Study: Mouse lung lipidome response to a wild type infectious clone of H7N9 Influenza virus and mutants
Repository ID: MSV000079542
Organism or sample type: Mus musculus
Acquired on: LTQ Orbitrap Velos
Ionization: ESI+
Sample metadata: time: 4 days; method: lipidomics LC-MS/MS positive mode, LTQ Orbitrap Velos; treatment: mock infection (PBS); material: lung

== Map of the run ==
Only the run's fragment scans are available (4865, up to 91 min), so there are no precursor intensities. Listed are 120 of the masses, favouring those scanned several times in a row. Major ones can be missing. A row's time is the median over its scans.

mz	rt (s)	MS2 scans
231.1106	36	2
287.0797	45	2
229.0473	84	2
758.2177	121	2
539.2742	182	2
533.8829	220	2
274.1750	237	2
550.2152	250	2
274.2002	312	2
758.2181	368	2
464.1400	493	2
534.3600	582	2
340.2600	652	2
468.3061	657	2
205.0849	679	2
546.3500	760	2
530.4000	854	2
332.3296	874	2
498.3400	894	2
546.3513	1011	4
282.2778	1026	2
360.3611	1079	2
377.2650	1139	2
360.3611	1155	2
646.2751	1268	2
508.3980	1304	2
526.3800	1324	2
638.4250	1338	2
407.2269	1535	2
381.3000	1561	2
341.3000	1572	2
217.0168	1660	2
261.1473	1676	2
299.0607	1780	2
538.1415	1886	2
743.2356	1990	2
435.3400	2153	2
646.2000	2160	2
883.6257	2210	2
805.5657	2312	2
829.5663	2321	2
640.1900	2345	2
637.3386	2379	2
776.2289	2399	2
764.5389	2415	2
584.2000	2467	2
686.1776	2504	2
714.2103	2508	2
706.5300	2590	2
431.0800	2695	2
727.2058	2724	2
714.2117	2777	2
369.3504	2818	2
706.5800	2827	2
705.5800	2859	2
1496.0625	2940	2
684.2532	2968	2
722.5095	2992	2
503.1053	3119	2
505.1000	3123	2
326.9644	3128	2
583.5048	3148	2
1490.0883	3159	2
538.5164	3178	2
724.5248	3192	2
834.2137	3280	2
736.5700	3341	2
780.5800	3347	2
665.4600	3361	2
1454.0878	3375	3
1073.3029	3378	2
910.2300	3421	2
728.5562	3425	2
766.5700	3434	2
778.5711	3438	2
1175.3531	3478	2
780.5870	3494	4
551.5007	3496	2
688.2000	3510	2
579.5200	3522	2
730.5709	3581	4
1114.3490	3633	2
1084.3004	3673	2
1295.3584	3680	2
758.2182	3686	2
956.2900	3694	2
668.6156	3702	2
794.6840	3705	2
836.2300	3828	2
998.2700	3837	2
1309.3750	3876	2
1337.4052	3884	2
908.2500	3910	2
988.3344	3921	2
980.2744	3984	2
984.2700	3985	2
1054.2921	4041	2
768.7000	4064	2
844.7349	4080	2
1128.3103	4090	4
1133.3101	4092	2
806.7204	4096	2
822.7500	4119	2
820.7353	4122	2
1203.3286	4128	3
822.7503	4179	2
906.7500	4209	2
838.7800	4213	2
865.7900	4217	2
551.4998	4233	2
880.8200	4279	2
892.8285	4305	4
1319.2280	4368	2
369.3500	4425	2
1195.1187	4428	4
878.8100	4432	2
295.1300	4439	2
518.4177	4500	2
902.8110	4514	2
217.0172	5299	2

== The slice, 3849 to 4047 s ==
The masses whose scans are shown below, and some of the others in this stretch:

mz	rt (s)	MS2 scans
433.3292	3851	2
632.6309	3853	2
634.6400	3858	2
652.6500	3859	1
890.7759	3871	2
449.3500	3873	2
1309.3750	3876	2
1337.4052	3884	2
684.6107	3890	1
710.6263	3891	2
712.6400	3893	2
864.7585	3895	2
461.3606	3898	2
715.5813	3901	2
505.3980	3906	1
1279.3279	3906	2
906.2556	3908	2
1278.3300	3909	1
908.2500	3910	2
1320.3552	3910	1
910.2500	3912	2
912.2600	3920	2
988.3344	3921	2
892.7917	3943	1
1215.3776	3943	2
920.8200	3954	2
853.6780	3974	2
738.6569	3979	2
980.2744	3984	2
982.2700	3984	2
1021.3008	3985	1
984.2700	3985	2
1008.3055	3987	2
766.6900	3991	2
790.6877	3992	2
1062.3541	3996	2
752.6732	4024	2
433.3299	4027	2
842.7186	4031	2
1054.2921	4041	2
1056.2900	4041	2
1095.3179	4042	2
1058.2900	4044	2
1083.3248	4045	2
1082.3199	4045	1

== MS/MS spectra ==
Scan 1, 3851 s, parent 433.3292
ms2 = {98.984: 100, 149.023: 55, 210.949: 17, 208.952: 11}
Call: Best ion formula, uncertain: C27H45O4+. Some main peaks are unassigned, so the spectrum may be mixed.

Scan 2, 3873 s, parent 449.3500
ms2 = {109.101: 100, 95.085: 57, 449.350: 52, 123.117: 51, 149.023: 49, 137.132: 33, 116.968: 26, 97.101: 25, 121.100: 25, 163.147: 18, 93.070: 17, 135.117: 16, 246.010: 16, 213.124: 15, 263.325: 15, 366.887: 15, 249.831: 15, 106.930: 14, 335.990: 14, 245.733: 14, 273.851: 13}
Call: Fragments with one fitting formula: 137.132 C10H17+, 135.117 C10H15+, 123.117 C9H15+, 121.100 C9H13+, 109.101 C8H13+, 97.101 C7H13+, 95.085 C7H11+, 93.070 C7H9+. Ranked ion formulas (unconfirmed): C30H45N2O+ 0.44. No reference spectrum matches.

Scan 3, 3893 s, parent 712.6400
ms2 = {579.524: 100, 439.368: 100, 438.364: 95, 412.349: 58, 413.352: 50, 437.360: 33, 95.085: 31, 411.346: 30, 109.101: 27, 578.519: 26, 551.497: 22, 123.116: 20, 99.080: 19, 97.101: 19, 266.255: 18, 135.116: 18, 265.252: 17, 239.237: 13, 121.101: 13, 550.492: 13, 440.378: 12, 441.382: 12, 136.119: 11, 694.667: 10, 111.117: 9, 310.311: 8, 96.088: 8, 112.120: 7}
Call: Best ion formula, uncertain: C43H86NO6+.

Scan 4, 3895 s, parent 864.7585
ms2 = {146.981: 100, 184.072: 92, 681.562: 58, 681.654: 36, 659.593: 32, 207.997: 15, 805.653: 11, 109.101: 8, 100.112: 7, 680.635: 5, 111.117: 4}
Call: Fragments with one fitting formula: 109.101 C8H13+, 100.112 C6H14N+. Formula: undetermined. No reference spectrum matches.

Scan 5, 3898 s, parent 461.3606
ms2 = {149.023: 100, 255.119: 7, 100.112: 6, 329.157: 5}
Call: Ion C29H49O4+, likely [M+H]+ of C29H48O4; structure open. Class: Benzene and substituted derivatives.
Assigned peaks: 149.023: C8H5O3+
Ranked candidates for C29H48O4 [M+H]+: 0.16 1-O-decyl 2-O-undecyl benzene-1,2-dicarboxylate, CCCCCCCCCCCOC(=O)c1ccccc1C(=O)OCCCCCCCCCC; 0.10 2-henicosoxycarbonylbenzoic acid, CCCCCCCCCCCCCCCCCCCCCOC(=O)c1ccccc1C(=O)O; 0.03 2-O-heptan-2-yl 1-O-tetradecyl benzene-1,2-dicarboxylate, CCCCCCCCCCCCCCOC(=O)c1ccccc1C(=O)OC(C)CCCCC; 0.71 not listed

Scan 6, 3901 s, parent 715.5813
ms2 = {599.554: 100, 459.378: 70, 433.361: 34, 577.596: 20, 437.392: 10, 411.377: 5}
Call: The ion is C43H80NaO6+. A better scan would help confirm this.

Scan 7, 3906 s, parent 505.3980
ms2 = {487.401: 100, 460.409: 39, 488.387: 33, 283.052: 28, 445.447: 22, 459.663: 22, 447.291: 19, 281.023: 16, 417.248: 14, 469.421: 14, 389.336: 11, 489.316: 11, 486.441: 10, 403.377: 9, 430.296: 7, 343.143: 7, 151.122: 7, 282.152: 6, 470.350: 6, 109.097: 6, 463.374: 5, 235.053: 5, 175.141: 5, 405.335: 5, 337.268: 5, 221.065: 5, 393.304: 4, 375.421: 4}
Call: Precursor loses HCl to 469.421. Fragments with one fitting formula: 151.122 C9H15N2+. Formula: undetermined. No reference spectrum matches.

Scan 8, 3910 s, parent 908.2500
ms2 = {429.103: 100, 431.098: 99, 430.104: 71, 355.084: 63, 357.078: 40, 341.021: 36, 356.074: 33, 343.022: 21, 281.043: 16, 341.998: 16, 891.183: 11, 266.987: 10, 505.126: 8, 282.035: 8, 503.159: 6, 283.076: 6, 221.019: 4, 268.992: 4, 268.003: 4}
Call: Reads as siloxane background ion. A better scan would help confirm this.

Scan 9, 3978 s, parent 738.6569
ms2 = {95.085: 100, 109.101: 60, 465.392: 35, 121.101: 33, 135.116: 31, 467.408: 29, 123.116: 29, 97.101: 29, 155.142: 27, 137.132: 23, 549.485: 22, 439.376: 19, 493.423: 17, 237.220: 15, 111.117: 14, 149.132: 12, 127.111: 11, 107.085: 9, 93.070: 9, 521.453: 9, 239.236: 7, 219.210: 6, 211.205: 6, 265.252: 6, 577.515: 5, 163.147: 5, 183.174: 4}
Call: Lipid: TG 42:1 (C45H84O6, [M+NH4]+). Sum composition; the individual chains are not resolved.
Assigned peaks: 93.070: C7H9+; 95.085: C7H11+; 97.101: C7H13+; 107.085: C8H11+; 109.101: C8H13+; 111.117: C8H15+; 121.101: C9H13+; 123.116: C9H15+; 127.111: C8H15O+; 135.116: C10H15+; 137.132: C10H17+; 149.132: C11H17+; 155.142: C10H19O+; 163.147: C12H19+; 183.174: C12H23O+; 211.205: C14H27O+; 219.210: C16H27+; 237.220: C16H29O+; 239.236: C16H31O+; 265.252: C18H33O+; 439.376: C27H51O4+; 465.392: C29H53O4+; 467.408: C29H55O4+; 493.423: C31H57O4+; 521.453: C33H61O4+; 549.485: C35H65O4+; 577.515: C37H69O4+

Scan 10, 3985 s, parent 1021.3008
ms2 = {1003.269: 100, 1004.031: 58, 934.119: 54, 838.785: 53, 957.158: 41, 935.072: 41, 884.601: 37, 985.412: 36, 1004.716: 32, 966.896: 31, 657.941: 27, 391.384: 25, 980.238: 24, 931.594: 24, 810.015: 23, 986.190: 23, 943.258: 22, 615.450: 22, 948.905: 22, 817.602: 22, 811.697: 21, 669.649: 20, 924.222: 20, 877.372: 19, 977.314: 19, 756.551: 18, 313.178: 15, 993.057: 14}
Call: Precursor loses CO2 to 977.314, C6H6 to 943.258. Formula: undetermined. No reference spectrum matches.

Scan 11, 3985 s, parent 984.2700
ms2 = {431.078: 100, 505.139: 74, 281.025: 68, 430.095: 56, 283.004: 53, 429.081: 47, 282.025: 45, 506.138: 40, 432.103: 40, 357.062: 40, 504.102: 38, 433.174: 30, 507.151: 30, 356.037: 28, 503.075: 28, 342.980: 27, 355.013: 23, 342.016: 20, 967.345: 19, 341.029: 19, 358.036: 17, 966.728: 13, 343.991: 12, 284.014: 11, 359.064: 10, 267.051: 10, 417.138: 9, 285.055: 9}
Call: Reads as siloxane background ion. A better scan would help confirm this.

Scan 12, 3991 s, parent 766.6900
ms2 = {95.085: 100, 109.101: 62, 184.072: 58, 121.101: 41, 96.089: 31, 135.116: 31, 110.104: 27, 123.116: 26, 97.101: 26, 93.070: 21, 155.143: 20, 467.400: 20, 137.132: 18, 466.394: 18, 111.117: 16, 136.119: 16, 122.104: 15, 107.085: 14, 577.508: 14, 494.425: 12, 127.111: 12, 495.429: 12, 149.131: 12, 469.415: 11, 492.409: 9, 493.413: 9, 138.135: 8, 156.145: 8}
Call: Fragments with one fitting formula: 155.143 C10H19O+, 149.131 C11H17+, 137.132 C10H17+, 135.116 C10H15+, 127.111 C8H15O+, 123.116 C9H15+, 121.101 C9H13+, 111.117 C8H15+, 109.101 C8H13+, 107.085 C8H11+, 97.101 C7H13+, 95.085 C7H11+, 93.070 C7H9+. Formula: undetermined. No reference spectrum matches.

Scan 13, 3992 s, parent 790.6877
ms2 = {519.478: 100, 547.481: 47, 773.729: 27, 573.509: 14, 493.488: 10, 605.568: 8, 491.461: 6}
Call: The ion is C49H92NO6+. Class: Glycerolipids. A better scan would help confirm this.
Assigned peaks: 519.478: C34H63O3+

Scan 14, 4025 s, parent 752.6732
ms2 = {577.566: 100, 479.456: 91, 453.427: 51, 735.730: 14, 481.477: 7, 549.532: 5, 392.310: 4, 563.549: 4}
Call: The ion is C46H90NO6+. A better scan would help confirm this.

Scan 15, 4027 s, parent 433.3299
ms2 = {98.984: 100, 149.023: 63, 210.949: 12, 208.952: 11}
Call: Best ion formula, uncertain: C27H45O4+. Some main peaks are unassigned, so the spectrum may be mixed.

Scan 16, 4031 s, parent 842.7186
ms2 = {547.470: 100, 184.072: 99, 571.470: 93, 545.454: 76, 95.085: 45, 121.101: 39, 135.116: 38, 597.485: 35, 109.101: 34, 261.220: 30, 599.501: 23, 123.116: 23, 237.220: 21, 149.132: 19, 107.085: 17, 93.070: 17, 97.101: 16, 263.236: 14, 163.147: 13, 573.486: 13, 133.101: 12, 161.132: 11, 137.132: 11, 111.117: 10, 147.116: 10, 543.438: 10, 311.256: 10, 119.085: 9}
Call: [M+NH4]+ of TG 50:5, C53H92O6 (rule-based lipid annotation). Only the total of carbons and double bonds is known.
Assigned peaks: 93.070: C7H9+; 95.085: C7H11+; 97.101: C7H13+; 107.085: C8H11+; 109.101: C8H13+; 111.117: C8H15+; 119.085: C9H11+; 121.101: C9H13+; 123.116: C9H15+; 133.101: C10H13+; 135.116: C10H15+; 137.132: C10H17+; 147.116: C11H15+; 149.132: C11H17+; 161.132: C12H17+; 163.147: C12H19+; 237.220: C16H29O+; 261.220: C18H29O+; 263.236: C18H31O+; 311.256: C19H35O3+; 543.438: C35H59O4+; 545.454: C35H61O4+; 547.470: C35H63O4+; 571.470: C37H63O4+; 573.486: C37H65O4+; 597.485: C39H65O4+; 599.501: C39H67O4+

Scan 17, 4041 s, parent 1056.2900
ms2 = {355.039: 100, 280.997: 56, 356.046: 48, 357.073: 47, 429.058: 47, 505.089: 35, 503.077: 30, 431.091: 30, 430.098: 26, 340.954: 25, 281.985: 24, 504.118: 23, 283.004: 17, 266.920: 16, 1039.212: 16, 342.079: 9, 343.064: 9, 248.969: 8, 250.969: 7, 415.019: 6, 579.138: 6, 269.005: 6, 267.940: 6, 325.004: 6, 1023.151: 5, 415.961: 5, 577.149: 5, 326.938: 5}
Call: Reads as siloxane background ion. A better scan would help confirm this.

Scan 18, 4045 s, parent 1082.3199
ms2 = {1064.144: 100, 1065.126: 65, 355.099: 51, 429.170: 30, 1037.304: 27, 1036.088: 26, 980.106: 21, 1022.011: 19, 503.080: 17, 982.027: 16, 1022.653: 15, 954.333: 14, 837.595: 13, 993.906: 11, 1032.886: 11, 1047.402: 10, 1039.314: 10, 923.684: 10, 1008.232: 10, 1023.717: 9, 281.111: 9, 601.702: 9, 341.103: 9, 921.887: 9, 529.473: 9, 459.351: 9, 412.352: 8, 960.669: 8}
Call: Precursor loses HNCO to 1039.314, CH3NO to 1037.304. Formula: undetermined. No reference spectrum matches.

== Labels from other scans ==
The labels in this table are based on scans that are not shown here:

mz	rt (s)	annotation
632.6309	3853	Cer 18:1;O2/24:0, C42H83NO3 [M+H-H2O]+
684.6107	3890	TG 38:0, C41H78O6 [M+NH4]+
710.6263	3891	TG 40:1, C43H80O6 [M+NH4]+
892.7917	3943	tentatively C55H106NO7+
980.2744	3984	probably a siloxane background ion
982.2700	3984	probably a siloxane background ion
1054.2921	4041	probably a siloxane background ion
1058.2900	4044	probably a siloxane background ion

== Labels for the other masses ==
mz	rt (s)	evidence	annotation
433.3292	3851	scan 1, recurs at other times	tentatively C27H45O4+ (the spectrum may be mixed) (perhaps background, or a peak's tail)
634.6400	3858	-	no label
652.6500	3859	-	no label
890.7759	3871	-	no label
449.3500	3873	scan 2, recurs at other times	no label (perhaps background, or a peak's tail)
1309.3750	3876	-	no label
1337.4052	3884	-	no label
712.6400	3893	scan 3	tentatively C43H86NO6+
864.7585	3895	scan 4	no label
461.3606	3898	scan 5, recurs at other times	probably C29H48O4 [M+H]+ (perhaps background, or a peak's tail)
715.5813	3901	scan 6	probably C43H80NaO6+
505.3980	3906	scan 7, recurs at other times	no label (perhaps background, or a peak's tail)
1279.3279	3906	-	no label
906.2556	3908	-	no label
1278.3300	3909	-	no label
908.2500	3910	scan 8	probably a siloxane background ion
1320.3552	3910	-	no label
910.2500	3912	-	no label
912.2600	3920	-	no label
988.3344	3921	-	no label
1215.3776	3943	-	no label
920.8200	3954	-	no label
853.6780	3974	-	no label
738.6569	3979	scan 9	TG 42:1, C45H84O6 [M+NH4]+
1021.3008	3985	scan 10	no label
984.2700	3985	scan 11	probably a siloxane background ion
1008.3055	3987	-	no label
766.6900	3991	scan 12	no label
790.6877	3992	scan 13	probably C49H92NO6+
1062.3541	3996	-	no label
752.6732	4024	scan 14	probably C46H90NO6+
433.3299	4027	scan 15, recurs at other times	tentatively C27H45O4+ (the spectrum may be mixed) (perhaps background, or a peak's tail)
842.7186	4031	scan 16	TG 50:5, C53H92O6 [M+NH4]+
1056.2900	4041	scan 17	probably a siloxane background ion
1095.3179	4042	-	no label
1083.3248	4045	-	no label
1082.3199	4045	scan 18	no label